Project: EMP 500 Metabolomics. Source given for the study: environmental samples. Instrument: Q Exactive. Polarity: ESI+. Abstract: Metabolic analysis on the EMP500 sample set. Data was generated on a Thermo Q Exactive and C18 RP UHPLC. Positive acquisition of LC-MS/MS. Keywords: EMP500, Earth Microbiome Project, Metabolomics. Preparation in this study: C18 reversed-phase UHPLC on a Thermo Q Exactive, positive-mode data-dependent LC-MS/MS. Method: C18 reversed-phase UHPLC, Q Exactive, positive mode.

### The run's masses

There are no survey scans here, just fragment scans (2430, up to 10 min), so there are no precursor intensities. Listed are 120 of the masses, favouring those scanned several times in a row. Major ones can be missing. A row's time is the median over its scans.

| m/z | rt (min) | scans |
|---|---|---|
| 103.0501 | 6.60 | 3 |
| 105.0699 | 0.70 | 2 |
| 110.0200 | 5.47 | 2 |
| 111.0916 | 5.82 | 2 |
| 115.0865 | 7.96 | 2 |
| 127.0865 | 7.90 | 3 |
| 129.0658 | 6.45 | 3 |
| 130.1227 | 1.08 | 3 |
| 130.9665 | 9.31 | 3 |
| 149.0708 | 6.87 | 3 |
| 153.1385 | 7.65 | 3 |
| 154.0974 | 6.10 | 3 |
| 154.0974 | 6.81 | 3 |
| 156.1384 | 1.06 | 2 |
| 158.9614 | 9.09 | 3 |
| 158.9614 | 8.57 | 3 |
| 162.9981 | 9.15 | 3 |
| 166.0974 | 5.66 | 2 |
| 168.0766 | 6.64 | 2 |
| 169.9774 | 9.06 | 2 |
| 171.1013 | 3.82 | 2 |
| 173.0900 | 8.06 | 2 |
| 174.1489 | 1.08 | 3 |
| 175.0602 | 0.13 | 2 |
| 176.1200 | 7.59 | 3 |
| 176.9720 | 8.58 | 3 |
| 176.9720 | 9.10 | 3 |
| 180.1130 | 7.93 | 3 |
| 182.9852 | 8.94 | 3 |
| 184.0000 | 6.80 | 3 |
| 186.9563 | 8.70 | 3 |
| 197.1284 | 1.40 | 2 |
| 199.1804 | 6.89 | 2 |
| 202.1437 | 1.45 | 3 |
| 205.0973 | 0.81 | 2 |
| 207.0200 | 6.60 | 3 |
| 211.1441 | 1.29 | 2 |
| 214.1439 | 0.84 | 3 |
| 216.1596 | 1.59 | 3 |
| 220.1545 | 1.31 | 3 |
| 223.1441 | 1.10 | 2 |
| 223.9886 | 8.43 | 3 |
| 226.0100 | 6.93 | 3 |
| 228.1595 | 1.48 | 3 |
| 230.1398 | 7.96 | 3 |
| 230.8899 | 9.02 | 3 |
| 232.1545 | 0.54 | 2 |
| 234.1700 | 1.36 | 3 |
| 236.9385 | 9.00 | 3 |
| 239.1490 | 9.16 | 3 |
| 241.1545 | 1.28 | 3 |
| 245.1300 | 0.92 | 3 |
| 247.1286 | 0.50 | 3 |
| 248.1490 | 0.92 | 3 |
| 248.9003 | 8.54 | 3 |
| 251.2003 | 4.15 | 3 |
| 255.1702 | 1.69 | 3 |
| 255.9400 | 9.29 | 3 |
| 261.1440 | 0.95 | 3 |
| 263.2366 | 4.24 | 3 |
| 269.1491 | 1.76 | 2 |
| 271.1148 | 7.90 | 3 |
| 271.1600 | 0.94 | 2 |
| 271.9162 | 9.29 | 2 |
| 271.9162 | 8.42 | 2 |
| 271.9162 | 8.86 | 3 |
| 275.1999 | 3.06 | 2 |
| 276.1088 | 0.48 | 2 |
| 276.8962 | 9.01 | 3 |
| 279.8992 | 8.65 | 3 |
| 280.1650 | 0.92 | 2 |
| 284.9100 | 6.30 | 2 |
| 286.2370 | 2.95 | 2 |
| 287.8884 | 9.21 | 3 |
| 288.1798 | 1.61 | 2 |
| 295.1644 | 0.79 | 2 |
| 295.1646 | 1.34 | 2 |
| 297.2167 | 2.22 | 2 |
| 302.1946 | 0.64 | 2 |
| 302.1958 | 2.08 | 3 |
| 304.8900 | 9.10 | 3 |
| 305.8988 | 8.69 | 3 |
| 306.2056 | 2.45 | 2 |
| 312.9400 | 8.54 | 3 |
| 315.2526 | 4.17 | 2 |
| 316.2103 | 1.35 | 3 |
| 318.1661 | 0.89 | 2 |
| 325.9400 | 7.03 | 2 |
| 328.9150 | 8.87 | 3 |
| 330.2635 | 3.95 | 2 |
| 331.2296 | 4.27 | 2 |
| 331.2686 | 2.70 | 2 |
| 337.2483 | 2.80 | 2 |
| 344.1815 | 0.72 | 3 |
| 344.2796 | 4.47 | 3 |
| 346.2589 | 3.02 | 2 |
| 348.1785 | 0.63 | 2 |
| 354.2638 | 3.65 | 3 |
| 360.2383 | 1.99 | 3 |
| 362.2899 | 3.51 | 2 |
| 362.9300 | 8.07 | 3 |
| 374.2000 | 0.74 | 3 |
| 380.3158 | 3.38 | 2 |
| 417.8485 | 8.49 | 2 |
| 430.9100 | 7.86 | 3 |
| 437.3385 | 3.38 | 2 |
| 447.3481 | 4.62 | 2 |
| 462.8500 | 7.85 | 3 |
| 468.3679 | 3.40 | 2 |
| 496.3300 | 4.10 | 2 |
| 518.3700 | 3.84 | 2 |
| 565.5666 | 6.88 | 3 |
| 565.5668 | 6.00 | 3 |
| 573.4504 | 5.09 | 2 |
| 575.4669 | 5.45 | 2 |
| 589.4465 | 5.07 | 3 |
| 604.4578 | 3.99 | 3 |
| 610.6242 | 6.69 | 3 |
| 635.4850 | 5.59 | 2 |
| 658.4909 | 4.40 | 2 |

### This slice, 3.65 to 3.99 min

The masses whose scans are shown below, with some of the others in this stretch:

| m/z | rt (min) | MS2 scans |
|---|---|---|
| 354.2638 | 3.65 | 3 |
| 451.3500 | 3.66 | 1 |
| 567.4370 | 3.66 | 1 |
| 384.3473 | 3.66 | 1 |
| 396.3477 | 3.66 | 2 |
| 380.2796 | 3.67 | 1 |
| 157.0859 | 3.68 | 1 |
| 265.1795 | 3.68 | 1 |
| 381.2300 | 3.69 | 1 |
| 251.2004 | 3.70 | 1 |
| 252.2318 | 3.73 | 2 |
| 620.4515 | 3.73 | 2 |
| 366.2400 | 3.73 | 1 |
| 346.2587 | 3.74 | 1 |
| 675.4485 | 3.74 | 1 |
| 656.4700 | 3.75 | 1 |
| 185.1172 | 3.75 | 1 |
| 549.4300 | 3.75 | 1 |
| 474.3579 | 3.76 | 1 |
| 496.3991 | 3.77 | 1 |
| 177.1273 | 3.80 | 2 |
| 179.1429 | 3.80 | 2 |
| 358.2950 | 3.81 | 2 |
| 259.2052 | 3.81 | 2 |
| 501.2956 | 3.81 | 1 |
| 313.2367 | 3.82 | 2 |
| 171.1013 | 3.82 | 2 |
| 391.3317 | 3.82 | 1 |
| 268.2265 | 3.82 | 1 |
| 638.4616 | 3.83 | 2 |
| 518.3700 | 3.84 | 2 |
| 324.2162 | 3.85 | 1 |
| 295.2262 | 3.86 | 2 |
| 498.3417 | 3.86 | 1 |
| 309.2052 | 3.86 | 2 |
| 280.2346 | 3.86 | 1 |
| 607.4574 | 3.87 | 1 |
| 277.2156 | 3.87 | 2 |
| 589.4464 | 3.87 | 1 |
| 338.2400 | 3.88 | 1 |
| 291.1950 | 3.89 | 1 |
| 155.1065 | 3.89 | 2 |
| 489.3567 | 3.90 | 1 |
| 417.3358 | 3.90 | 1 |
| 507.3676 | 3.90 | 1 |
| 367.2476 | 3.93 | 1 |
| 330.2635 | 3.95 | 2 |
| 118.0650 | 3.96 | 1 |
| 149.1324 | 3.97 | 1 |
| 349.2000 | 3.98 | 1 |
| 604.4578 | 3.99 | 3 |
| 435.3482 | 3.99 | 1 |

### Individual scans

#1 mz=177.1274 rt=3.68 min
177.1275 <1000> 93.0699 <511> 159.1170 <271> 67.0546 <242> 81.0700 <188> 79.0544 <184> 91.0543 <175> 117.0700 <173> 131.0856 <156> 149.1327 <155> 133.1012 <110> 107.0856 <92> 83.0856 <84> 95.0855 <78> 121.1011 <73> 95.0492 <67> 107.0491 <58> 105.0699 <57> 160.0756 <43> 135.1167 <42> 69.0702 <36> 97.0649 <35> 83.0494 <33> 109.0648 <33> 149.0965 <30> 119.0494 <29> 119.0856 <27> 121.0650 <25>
The ion is C12H17O+.
Peak formulas, by exact mass:
m/z 67.0546 C5H7+
m/z 69.0702 C5H9+
m/z 79.0544 C6H7+
m/z 81.0700 C6H9+
m/z 83.0494 C5H7O+
m/z 83.0856 C6H11+
m/z 91.0543 C7H7+
m/z 93.0699 C7H9+
m/z 95.0492 C6H7O+
m/z 95.0855 C7H11+
m/z 97.0649 C6H9O+
m/z 105.0699 C8H9+
m/z 107.0491 C7H7O+
m/z 107.0856 C8H11+
m/z 109.0648 C7H9O+
m/z 117.0700 C9H9+
m/z 119.0494 C8H7O+
m/z 119.0856 C9H11+
m/z 121.0650 C8H9O+
m/z 131.0856 C10H11+
m/z 133.1012 C10H13+
m/z 135.1167 C10H15+
m/z 149.0965 C10H13O+
m/z 149.1327 C11H17+
m/z 159.1170 C12H15+
m/z 177.1275 C12H17O+ precursor

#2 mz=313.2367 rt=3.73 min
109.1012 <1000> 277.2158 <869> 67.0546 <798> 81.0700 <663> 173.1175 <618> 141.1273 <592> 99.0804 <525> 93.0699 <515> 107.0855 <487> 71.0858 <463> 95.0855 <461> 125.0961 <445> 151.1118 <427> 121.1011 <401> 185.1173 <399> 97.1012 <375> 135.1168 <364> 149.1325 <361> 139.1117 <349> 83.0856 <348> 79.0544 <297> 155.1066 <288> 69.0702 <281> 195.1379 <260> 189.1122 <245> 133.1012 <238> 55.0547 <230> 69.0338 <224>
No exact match. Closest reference: FA 18:2;O ([M+H]+ 297.2424), shifted by +15.9949 (+O). Formula C18H32O4, [M+H]+. Suggests an extra oxygen (hydroxylated or oxidized form). The formula is firmer than the structure.
Peak formulas, by exact mass:
m/z 55.0547 C4H7+
m/z 67.0546 C5H7+
m/z 69.0338 C4H5O+
m/z 69.0702 C5H9+
m/z 71.0858 C5H11+
m/z 79.0544 C6H7+
m/z 81.0700 C6H9+
m/z 83.0856 C6H11+
m/z 93.0699 C7H9+
m/z 95.0855 C7H11+
m/z 97.1012 C7H13+
m/z 99.0804 C6H11O+
m/z 107.0855 C8H11+
m/z 109.1012 C8H13+
m/z 125.0961 C8H13O+
m/z 133.1012 C10H13+
m/z 135.1168 C10H15+
m/z 139.1117 C9H15O+
m/z 149.1325 C11H17+
m/z 151.1118 C10H15O+
m/z 155.1066 C9H15O2+
m/z 189.1122 C9H17O4+
m/z 277.2158 C18H29O2+

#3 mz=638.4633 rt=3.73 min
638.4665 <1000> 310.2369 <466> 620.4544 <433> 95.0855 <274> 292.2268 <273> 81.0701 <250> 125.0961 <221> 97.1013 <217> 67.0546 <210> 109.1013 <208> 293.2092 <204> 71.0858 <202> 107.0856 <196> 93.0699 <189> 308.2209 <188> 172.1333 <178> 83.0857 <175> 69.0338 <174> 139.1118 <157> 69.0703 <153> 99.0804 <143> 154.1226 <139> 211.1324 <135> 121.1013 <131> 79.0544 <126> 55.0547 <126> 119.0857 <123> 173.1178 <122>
Tentative composition C36H64NO8+.
Peak formulas, by exact mass:
m/z 55.0547 C4H7+
m/z 67.0546 C5H7+
m/z 69.0338 C4H5O+
m/z 69.0703 C5H9+
m/z 71.0858 C5H11+
m/z 79.0544 C6H7+
m/z 81.0701 C6H9+
m/z 83.0857 C6H11+
m/z 93.0699 C7H9+
m/z 95.0855 C7H11+
m/z 97.1013 C7H13+
m/z 99.0804 C6H11O+
m/z 107.0856 C8H11+
m/z 109.1013 C8H13+
m/z 119.0857 C9H11+
m/z 125.0961 C8H13O+
m/z 139.1118 C9H15O+
m/z 154.1226 C9H16NO+
m/z 172.1333 C9H18NO2+
m/z 173.1178 C9H17O3+
m/z 211.1324 C12H19O3+
m/z 292.2268 C18H30NO2+
m/z 308.2209 C18H30NO3+
m/z 310.2369 C18H32NO3+
m/z 620.4544 C36H62NO7+
m/z 638.4665 C36H64NO8+ precursor

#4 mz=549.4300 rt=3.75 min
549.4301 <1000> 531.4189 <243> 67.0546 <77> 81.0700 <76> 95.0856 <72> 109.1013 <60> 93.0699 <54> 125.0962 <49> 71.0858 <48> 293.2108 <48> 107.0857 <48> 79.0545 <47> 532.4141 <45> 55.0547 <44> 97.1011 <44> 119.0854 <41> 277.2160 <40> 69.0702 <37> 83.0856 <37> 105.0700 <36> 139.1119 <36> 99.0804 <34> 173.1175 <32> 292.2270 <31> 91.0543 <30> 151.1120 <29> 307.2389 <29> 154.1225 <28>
Precursor ion composition C37H57O3+; no structure assigned.
Peak formulas, by exact mass:
m/z 55.0547 C4H7+
m/z 67.0546 C5H7+
m/z 69.0702 C5H9+
m/z 71.0858 C5H11+
m/z 79.0545 C6H7+
m/z 81.0700 C6H9+
m/z 83.0856 C6H11+
m/z 91.0543 C7H7+
m/z 93.0699 C7H9+
m/z 95.0856 C7H11+
m/z 97.1011 C7H13+
m/z 99.0804 C6H11O+
m/z 105.0700 C8H9+
m/z 107.0857 C8H11+
m/z 109.1013 C8H13+
m/z 119.0854 C9H11+
m/z 125.0962 C8H13O+
m/z 139.1119 C9H15O+
m/z 151.1120 C10H15O+
m/z 173.1175 C9H17O3+
m/z 277.2160 C18H29O2+
m/z 293.2108 C18H29O3+
m/z 531.4189 C37H55O2+
m/z 549.4301 C37H57O3+ precursor

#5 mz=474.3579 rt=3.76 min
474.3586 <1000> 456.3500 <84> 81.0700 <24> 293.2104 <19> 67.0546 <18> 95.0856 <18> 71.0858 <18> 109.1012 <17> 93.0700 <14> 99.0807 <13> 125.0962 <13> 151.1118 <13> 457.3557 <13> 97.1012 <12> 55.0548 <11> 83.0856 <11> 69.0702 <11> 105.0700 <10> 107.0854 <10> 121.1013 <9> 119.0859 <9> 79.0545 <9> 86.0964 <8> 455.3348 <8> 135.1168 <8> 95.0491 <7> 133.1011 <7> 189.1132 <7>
Tentative composition C29H48NO4+.
Peak formulas, by exact mass:
m/z 55.0548 C4H7+
m/z 67.0546 C5H7+
m/z 69.0702 C5H9+
m/z 71.0858 C5H11+
m/z 79.0545 C6H7+
m/z 81.0700 C6H9+
m/z 83.0856 C6H11+
m/z 86.0964 C5H12N+
m/z 93.0700 C7H9+
m/z 95.0491 C6H7O+
m/z 95.0856 C7H11+
m/z 97.1012 C7H13+
m/z 99.0807 C6H11O+
m/z 105.0700 C8H9+
m/z 107.0854 C8H11+
m/z 109.1012 C8H13+
m/z 119.0859 C9H11+
m/z 125.0962 C8H13O+
m/z 133.1011 C10H13+
m/z 135.1168 C10H15+
m/z 151.1118 C10H15O+
m/z 189.1132 C9H17O4+
m/z 293.2104 C18H29O3+
m/z 456.3500 C29H46NO3+
m/z 474.3586 C29H48NO4+ precursor

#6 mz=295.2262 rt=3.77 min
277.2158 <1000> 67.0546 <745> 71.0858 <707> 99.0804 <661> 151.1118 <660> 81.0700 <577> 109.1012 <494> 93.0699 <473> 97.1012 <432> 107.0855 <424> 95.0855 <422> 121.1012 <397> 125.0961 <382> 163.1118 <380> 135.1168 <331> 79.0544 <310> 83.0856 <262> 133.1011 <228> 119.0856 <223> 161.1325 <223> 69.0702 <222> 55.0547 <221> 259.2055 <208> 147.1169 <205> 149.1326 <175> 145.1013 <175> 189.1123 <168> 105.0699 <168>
The ion is C18H31O3+.
Peak formulas, by exact mass:
m/z 55.0547 C4H7+
m/z 67.0546 C5H7+
m/z 69.0702 C5H9+
m/z 71.0858 C5H11+
m/z 79.0544 C6H7+
m/z 81.0700 C6H9+
m/z 83.0856 C6H11+
m/z 93.0699 C7H9+
m/z 95.0855 C7H11+
m/z 97.1012 C7H13+
m/z 99.0804 C6H11O+
m/z 105.0699 C8H9+
m/z 107.0855 C8H11+
m/z 109.1012 C8H13+
m/z 119.0856 C9H11+
m/z 125.0961 C8H13O+
m/z 133.1011 C10H13+
m/z 135.1168 C10H15+
m/z 145.1013 C11H13+
m/z 147.1169 C11H15+
m/z 149.1326 C11H17+
m/z 151.1118 C10H15O+
m/z 161.1325 C12H17+
m/z 163.1118 C11H15O+
m/z 259.2055 C18H27O+
m/z 277.2158 C18H29O2+

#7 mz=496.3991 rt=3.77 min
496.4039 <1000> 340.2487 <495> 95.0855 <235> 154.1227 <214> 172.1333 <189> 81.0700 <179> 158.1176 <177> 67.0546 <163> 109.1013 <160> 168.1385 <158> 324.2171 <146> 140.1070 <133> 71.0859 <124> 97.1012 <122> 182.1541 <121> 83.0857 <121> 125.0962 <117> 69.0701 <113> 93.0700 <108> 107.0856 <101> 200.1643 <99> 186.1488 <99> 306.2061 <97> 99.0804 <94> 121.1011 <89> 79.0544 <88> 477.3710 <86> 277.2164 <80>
Ranked ion formulas (unconfirmed): C29H54NO5+ 0.88. Assuming C29H54NO5+: assigned product ions: 340.2487 C19H34NO4+, 324.2171 C18H30NO4+, 277.2164 C18H29O2+, 200.1643 C11H22NO2+, 186.1488 C10H20NO2+, 182.1541 C11H20NO+, 172.1333 C9H18NO2+, 168.1385 C10H18NO+, 158.1176 C8H16NO2+, 154.1227 C9H16NO+, 125.0962 C8H13O+, 109.1013 C8H13+, 107.0856 C8H11+, 99.0804 C6H11O+, 97.1012 C7H13+, 95.0855 C7H11+, 93.0700 C7H9+, 83.0857 C6H11+, 81.0700 C6H9+, 79.0544 C6H7+, 71.0859 C5H11+, 69.0701 C5H9+, 67.0546 C5H7+.

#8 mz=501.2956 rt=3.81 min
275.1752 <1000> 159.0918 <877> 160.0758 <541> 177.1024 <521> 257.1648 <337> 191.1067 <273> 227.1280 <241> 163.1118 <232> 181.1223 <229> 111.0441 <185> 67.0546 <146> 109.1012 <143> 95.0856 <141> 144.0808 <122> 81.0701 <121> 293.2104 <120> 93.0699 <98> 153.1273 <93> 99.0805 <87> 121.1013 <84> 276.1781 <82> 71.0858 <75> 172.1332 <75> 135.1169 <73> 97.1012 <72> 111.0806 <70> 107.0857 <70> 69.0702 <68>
Tentative composition C28H41N2O6+.
Peak formulas, by exact mass:
m/z 67.0546 C5H7+
m/z 69.0702 C5H9+
m/z 71.0858 C5H11+
m/z 81.0701 C6H9+
m/z 93.0699 C7H9+
m/z 95.0856 C7H11+
m/z 97.1012 C7H13+
m/z 99.0805 C6H11O+
m/z 107.0857 C8H11+
m/z 109.1012 C8H13+
m/z 111.0441 C6H7O2+
m/z 111.0806 C7H11O+
m/z 135.1169 C10H15+
m/z 144.0808 C10H10N+
m/z 153.1273 C10H17O+
m/z 159.0918 C10H11N2+
m/z 160.0758 C10H10NO+
m/z 163.1118 C11H15O+
m/z 172.1332 C9H18NO2+
m/z 177.1024 C10H13N2O+
m/z 181.1223 C11H17O2+
m/z 191.1067 C12H15O2+
m/z 227.1280 C12H19O4+
m/z 257.1648 C16H21N2O+
m/z 275.1752 C16H23N2O2+
m/z 293.2104 C18H29O3+

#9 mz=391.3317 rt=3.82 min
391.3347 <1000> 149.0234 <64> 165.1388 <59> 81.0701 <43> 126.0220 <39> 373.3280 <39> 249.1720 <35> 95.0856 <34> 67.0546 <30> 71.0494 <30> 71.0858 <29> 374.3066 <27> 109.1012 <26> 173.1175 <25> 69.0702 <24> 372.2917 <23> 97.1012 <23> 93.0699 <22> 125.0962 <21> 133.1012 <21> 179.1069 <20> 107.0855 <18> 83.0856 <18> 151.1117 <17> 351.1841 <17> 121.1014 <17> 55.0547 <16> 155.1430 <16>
Neutral losses: NH3 to 374.3066. By mass alone: 173.1175 C9H17O3+, 165.1388 C10H17N2+, 133.1012 C10H13+, 109.1012 C8H13+, 107.0855 C8H11+, 97.1012 C7H13+, 95.0856 C7H11+, 93.0699 C7H9+, 83.0856 C6H11+, 81.0701 C6H9+, 71.0858 C5H11+, 71.0494 C4H7O+, 69.0702 C5H9+, 67.0546 C5H7+, 55.0547 C4H7+.

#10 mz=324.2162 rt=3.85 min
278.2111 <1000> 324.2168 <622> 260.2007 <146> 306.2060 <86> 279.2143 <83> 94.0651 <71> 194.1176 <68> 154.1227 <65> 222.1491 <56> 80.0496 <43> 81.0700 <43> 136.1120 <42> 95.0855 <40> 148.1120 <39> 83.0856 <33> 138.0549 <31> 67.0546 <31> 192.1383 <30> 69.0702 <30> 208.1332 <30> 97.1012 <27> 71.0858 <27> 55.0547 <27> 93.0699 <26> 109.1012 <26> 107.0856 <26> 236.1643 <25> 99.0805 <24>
C18H30NO4+; most likely C18H29NO4 as [M+H]+. No structure assigned. Class: Carboxylic acids and derivatives.
Peak formulas, by exact mass:
m/z 80.0496 C5H6N+
m/z 81.0700 C6H9+
m/z 94.0651 C6H8N+
m/z 95.0855 C7H11+
m/z 136.1120 C9H14N+
m/z 154.1227 C9H16NO+
m/z 194.1176 C11H16NO2+
m/z 222.1491 C13H20NO2+
m/z 260.2007 C17H26NO+
m/z 278.2111 C17H28NO2+
m/z 306.2060 C18H28NO3+
m/z 324.2168 C18H30NO4+ precursor

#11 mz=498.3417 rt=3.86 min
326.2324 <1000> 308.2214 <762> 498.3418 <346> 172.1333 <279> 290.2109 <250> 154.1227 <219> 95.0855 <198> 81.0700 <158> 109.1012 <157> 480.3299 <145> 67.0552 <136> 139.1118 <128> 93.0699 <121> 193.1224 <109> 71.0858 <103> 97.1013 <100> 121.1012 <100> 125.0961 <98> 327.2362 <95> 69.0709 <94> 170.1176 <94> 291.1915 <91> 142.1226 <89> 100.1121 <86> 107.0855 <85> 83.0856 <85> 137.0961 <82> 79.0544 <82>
The ion is C27H48NO7+.
Peak formulas, by exact mass:
m/z 67.0552 C5H7+
m/z 69.0709 C5H9+
m/z 71.0858 C5H11+
m/z 79.0544 C6H7+
m/z 81.0700 C6H9+
m/z 83.0856 C6H11+
m/z 93.0699 C7H9+
m/z 95.0855 C7H11+
m/z 97.1013 C7H13+
m/z 100.1121 C6H14N+
m/z 107.0855 C8H11+
m/z 109.1012 C8H13+
m/z 125.0961 C8H13O+
m/z 137.0961 C9H13O+
m/z 139.1118 C9H15O+
m/z 142.1226 C8H16NO+
m/z 154.1227 C9H16NO+
m/z 170.1176 C9H16NO2+
m/z 172.1333 C9H18NO2+
m/z 193.1224 C12H17O2+
m/z 290.2109 C18H28NO2+
m/z 308.2214 C18H30NO3+
m/z 326.2324 C18H32NO4+
m/z 480.3299 C27H46NO6+
m/z 498.3418 C27H48NO7+ precursor

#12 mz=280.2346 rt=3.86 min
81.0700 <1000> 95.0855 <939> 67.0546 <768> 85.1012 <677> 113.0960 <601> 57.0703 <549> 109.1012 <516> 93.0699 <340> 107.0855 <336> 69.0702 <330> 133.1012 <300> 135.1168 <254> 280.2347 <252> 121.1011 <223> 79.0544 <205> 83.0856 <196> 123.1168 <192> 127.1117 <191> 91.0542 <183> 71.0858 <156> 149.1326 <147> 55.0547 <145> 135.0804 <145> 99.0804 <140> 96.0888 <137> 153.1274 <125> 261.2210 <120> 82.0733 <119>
Tentative composition C18H31O2+. The selected precursor is its M+1 isotope peak.

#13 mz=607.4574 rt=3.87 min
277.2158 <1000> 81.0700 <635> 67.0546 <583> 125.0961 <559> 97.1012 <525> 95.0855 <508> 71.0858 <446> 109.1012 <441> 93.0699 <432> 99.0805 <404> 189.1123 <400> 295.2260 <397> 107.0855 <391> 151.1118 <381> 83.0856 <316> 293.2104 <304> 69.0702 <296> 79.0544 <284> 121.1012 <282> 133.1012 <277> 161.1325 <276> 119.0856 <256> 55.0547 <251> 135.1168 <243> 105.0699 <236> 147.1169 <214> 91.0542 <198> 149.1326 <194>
Tentative composition C36H63O7+. This ion alone may not settle the call.
Peak formulas, by exact mass:
m/z 55.0547 C4H7+
m/z 67.0546 C5H7+
m/z 69.0702 C5H9+
m/z 71.0858 C5H11+
m/z 79.0544 C6H7+
m/z 81.0700 C6H9+
m/z 83.0856 C6H11+
m/z 91.0542 C7H7+
m/z 93.0699 C7H9+
m/z 95.0855 C7H11+
m/z 97.1012 C7H13+
m/z 99.0805 C6H11O+
m/z 105.0699 C8H9+
m/z 107.0855 C8H11+
m/z 109.1012 C8H13+
m/z 119.0856 C9H11+
m/z 125.0961 C8H13O+
m/z 133.1012 C10H13+
m/z 135.1168 C10H15+
m/z 147.1169 C11H15+
m/z 149.1326 C11H17+
m/z 151.1118 C10H15O+
m/z 161.1325 C12H17+
m/z 189.1123 C9H17O4+
m/z 277.2158 C18H29O2+
m/z 293.2104 C18H29O3+
m/z 295.2260 C18H31O3+

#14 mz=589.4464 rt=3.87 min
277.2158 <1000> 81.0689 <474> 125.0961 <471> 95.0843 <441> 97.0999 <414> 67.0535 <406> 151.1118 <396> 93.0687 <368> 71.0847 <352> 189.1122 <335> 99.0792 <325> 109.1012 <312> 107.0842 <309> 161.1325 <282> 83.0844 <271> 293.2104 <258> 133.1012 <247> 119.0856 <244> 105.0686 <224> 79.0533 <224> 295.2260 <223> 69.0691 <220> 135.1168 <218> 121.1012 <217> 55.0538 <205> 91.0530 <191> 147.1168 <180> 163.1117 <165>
The ion is C36H61O6+.
Peak formulas, by exact mass:
m/z 55.0538 C4H7+
m/z 67.0535 C5H7+
m/z 69.0691 C5H9+
m/z 71.0847 C5H11+
m/z 79.0533 C6H7+
m/z 109.1012 C8H13+
m/z 119.0856 C9H11+
m/z 125.0961 C8H13O+
m/z 133.1012 C10H13+
m/z 135.1168 C10H15+
m/z 147.1168 C11H15+
m/z 151.1118 C10H15O+
m/z 161.1325 C12H17+
m/z 163.1117 C11H15O+
m/z 189.1122 C9H17O4+
m/z 277.2158 C18H29O2+
m/z 293.2104 C18H29O3+
m/z 295.2260 C18H31O3+

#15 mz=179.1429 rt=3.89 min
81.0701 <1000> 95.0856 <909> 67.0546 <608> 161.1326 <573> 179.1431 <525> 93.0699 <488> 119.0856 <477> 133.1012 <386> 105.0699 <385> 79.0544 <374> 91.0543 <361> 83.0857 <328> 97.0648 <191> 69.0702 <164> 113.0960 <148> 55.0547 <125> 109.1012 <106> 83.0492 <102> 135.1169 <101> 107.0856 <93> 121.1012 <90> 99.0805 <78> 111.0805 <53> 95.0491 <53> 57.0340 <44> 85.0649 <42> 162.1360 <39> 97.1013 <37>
The ion is C12H19O+.
Peak formulas, by exact mass:
m/z 55.0547 C4H7+
m/z 57.0340 C3H5O+
m/z 67.0546 C5H7+
m/z 69.0702 C5H9+
m/z 79.0544 C6H7+
m/z 81.0701 C6H9+
m/z 83.0492 C5H7O+
m/z 83.0857 C6H11+
m/z 85.0649 C5H9O+
m/z 91.0543 C7H7+
m/z 93.0699 C7H9+
m/z 95.0491 C6H7O+
m/z 95.0856 C7H11+
m/z 97.0648 C6H9O+
m/z 99.0805 C6H11O+
m/z 105.0699 C8H9+
m/z 107.0856 C8H11+
m/z 109.1012 C8H13+
m/z 111.0805 C7H11O+
m/z 113.0960 C7H13O+
m/z 119.0856 C9H11+
m/z 133.1012 C10H13+
m/z 135.1169 C10H15+
m/z 161.1326 C12H17+
m/z 179.1431 C12H19O+ precursor

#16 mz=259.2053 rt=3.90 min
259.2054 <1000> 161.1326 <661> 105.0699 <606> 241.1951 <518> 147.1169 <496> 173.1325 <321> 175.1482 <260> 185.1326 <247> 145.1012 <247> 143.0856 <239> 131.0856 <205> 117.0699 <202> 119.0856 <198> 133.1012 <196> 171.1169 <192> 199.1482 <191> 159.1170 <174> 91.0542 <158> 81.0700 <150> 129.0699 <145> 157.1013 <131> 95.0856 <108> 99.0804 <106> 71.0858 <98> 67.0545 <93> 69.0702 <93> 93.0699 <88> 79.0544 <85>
The ion is C18H27O+.
Peak formulas, by exact mass:
m/z 67.0545 C5H7+
m/z 69.0702 C5H9+
m/z 71.0858 C5H11+
m/z 79.0544 C6H7+
m/z 81.0700 C6H9+
m/z 91.0542 C7H7+
m/z 93.0699 C7H9+
m/z 95.0856 C7H11+
m/z 99.0804 C6H11O+
m/z 105.0699 C8H9+
m/z 117.0699 C9H9+
m/z 119.0856 C9H11+
m/z 129.0699 C10H9+
m/z 131.0856 C10H11+
m/z 133.1012 C10H13+
m/z 143.0856 C11H11+
m/z 145.1012 C11H13+
m/z 147.1169 C11H15+
m/z 157.1013 C12H13+
m/z 159.1170 C12H15+
m/z 161.1326 C12H17+
m/z 171.1169 C13H15+
m/z 173.1325 C13H17+
m/z 175.1482 C13H19+
m/z 185.1326 C14H17+
m/z 199.1482 C15H19+
m/z 241.1951 C18H25+
m/z 259.2054 C18H27O+ precursor

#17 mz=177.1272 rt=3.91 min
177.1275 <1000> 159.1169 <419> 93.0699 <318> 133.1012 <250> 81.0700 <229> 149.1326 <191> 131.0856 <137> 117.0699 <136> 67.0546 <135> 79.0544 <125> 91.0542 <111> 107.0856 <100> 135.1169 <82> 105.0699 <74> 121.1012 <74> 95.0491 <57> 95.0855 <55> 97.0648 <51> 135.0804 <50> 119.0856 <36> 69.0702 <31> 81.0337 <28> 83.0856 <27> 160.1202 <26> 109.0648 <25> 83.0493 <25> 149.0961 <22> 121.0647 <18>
The ion is C12H17O+.
Peak formulas, by exact mass:
m/z 67.0546 C5H7+
m/z 69.0702 C5H9+
m/z 79.0544 C6H7+
m/z 81.0337 C5H5O+
m/z 81.0700 C6H9+
m/z 83.0493 C5H7O+
m/z 83.0856 C6H11+
m/z 91.0542 C7H7+
m/z 93.0699 C7H9+
m/z 95.0491 C6H7O+
m/z 95.0855 C7H11+
m/z 97.0648 C6H9O+
m/z 105.0699 C8H9+
m/z 107.0856 C8H11+
m/z 109.0648 C7H9O+
m/z 117.0699 C9H9+
m/z 119.0856 C9H11+
m/z 121.0647 C8H9O+
m/z 131.0856 C10H11+
m/z 133.1012 C10H13+
m/z 135.0804 C9H11O+
m/z 135.1169 C10H15+
m/z 149.0961 C10H13O+
m/z 149.1326 C11H17+
m/z 159.1169 C12H15+
m/z 177.1275 C12H17O+ precursor

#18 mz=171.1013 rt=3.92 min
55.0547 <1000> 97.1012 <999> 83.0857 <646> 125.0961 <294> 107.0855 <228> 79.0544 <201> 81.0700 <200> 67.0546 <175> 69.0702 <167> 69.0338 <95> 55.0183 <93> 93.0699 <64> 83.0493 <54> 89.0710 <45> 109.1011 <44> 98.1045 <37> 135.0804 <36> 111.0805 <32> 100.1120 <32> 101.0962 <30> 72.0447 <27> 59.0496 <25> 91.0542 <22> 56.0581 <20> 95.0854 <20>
The ion is C9H15O3+. Class: Lactones.
Peak formulas, by exact mass:
m/z 55.0183 C3H3O+
m/z 55.0547 C4H7+
m/z 67.0546 C5H7+
m/z 69.0338 C4H5O+
m/z 69.0702 C5H9+
m/z 79.0544 C6H7+
m/z 81.0700 C6H9+
m/z 83.0493 C5H7O+
m/z 83.0857 C6H11+
m/z 93.0699 C7H9+
m/z 97.1012 C7H13+
m/z 107.0855 C8H11+
m/z 109.1011 C8H13+
m/z 125.0961 C8H13O+

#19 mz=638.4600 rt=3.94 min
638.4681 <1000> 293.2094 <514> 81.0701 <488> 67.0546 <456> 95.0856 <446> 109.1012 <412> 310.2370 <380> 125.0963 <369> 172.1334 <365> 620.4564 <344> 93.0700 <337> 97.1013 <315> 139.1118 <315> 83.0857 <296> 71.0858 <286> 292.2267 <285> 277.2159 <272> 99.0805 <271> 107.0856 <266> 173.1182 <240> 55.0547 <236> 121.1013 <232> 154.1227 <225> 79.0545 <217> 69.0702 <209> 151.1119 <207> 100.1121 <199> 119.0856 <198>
By mass alone: 173.1182 C9H17O3+, 151.1119 C10H15O+, 125.0963 C8H13O+, 119.0856 C9H11+, 109.1012 C8H13+, 107.0856 C8H11+, 100.1121 C6H14N+, 97.1013 C7H13+, 95.0856 C7H11+, 93.0700 C7H9+, 83.0857 C6H11+, 81.0701 C6H9+, 79.0545 C6H7+, 71.0858 C5H11+, 69.0702 C5H9+, 67.0546 C5H7+, 55.0547 C4H7+.

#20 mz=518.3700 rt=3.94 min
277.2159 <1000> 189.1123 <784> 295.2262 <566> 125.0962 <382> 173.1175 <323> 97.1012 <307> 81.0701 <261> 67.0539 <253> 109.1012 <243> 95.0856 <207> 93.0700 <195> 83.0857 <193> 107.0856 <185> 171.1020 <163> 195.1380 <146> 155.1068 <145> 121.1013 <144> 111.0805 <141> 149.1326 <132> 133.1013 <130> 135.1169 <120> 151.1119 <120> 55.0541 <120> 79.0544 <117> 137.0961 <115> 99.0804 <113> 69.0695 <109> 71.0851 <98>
By mass alone: 173.1175 C9H17O3+, 171.1020 C9H15O3+, 155.1068 C9H15O2+, 151.1119 C10H15O+, 149.1326 C11H17+, 135.1169 C10H15+, 133.1013 C10H13+, 109.1012 C8H13+, 107.0856 C8H11+, 97.1012 C7H13+, 95.0856 C7H11+, 93.0700 C7H9+, 83.0857 C6H11+, 81.0701 C6H9+, 79.0544 C6H7+, 71.0851 C5H11+, 69.0695 C5H9+, 67.0539 C5H7+, 55.0541 C4H7+. Ranked ion formulas (unconfirmed): C27H52NO8+ 0.23.

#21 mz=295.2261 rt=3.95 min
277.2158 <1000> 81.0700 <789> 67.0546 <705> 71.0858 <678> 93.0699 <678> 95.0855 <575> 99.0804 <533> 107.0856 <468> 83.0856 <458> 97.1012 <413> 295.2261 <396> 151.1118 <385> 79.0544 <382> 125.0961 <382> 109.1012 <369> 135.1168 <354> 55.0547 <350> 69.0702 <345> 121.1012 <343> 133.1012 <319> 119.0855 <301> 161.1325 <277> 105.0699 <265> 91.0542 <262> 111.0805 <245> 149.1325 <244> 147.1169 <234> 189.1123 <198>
The ion is C18H31O3+.
Peak formulas, by exact mass:
m/z 55.0547 C4H7+
m/z 67.0546 C5H7+
m/z 69.0702 C5H9+
m/z 71.0858 C5H11+
m/z 79.0544 C6H7+
m/z 81.0700 C6H9+
m/z 83.0856 C6H11+
m/z 91.0542 C7H7+
m/z 93.0699 C7H9+
m/z 95.0855 C7H11+
m/z 97.1012 C7H13+
m/z 99.0804 C6H11O+
m/z 105.0699 C8H9+
m/z 107.0856 C8H11+
m/z 109.1012 C8H13+
m/z 111.0805 C7H11O+
m/z 119.0855 C9H11+
m/z 125.0961 C8H13O+
m/z 133.1012 C10H13+
m/z 135.1168 C10H15+
m/z 147.1169 C11H15+
m/z 149.1325 C11H17+
m/z 151.1118 C10H15O+
m/z 161.1325 C12H17+
m/z 277.2158 C18H29O2+
m/z 295.2261 C18H31O3+ precursor

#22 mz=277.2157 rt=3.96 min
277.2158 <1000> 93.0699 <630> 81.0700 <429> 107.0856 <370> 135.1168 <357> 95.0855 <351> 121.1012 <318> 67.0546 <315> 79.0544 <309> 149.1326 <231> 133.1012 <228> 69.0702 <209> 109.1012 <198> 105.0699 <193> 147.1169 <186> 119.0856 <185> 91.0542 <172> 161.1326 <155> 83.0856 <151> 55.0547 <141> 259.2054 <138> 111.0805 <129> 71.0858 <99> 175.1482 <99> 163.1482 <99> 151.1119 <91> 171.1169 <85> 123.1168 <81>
This mass peaks at the same time as that of scan 2, and together they fit one molecule, C18H32O4, as [M+H]+ there and [M+H-2H2O]+ here. So this ion is probably C18H29O2+.
Peak formulas, by exact mass:
m/z 55.0547 C4H7+
m/z 67.0546 C5H7+
m/z 69.0702 C5H9+
m/z 71.0858 C5H11+
m/z 79.0544 C6H7+
m/z 81.0700 C6H9+
m/z 83.0856 C6H11+
m/z 91.0542 C7H7+
m/z 93.0699 C7H9+
m/z 95.0855 C7H11+
m/z 105.0699 C8H9+
m/z 107.0856 C8H11+
m/z 109.1012 C8H13+
m/z 111.0805 C7H11O+
m/z 119.0856 C9H11+
m/z 123.1168 C9H15+
m/z 133.1012 C10H13+
m/z 135.1168 C10H15+
m/z 147.1169 C11H15+
m/z 149.1326 C11H17+
m/z 151.1119 C10H15O+
m/z 161.1326 C12H17+
m/z 163.1482 C12H19+
m/z 175.1482 C13H19+
m/z 259.2054 C18H27O+
m/z 277.2158 C18H29O2+ precursor

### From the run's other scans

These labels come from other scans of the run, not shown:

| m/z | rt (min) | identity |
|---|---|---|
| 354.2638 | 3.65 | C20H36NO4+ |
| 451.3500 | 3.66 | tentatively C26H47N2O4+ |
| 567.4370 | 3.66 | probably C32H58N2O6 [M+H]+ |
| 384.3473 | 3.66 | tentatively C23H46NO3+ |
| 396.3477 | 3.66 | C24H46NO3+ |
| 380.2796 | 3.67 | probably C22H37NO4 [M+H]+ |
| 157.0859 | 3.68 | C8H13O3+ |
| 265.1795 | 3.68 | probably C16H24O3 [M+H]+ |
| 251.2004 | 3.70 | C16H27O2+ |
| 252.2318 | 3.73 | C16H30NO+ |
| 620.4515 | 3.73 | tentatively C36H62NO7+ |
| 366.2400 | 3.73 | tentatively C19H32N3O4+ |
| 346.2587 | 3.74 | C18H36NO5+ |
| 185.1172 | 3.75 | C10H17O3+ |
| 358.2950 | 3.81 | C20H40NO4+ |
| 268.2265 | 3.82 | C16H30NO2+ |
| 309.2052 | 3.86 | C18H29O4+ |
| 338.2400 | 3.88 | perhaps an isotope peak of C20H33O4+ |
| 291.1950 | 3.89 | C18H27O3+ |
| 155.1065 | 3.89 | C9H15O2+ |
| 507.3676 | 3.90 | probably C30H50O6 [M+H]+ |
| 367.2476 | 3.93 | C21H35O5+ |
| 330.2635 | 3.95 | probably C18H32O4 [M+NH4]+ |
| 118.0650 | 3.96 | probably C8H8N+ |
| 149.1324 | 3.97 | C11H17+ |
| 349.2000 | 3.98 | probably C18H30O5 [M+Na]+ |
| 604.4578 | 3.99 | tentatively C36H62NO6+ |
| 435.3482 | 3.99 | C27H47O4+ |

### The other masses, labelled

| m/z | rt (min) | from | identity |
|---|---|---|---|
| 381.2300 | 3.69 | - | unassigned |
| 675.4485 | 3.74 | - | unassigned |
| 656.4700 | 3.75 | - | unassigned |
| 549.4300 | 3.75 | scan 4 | C37H57O3+ |
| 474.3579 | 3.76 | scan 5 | tentatively C29H48NO4+ |
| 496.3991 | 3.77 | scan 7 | unassigned |
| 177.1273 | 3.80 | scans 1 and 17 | C12H17O+ |
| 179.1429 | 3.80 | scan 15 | C12H19O+ |
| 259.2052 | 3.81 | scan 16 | C18H27O+ |
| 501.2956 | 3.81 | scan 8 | tentatively C28H41N2O6+ |
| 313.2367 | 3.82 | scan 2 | probably C18H32O4 [M+H]+ |
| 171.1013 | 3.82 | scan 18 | C9H15O3+ |
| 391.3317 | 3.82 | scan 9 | unassigned |
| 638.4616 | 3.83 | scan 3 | tentatively C36H64NO8+ |
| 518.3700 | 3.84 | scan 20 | unassigned |
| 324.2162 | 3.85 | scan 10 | probably C18H29NO4 [M+H]+ |
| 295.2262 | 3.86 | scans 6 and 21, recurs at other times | C18H31O3+ (perhaps background, or a peak's tail) |
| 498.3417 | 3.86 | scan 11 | C27H48NO7+ |
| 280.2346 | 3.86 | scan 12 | perhaps an isotope peak of C18H31O2+ |
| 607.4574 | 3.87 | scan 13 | tentatively C36H63O7+ |
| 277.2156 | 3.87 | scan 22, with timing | probably [M+H-2H2O]+ of the molecule that gives 313.2367 (C18H32O4) |
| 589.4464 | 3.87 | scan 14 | C36H61O6+ |
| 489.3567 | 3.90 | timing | probably [M+H-H2O]+ of the molecule that gives 507.3676 (C30H50O6) |
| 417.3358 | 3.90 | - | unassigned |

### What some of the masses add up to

- At 3.82 min, 2 masses probably come from one molecule, C18H32O4: 313.2367 [M+H]+ and 277.2156 [M+H-2H2O]+.
- At 3.90 min, 2 masses probably come from one molecule, C30H50O6: 507.3676 [M+H]+ and 489.3567 [M+H-H2O]+.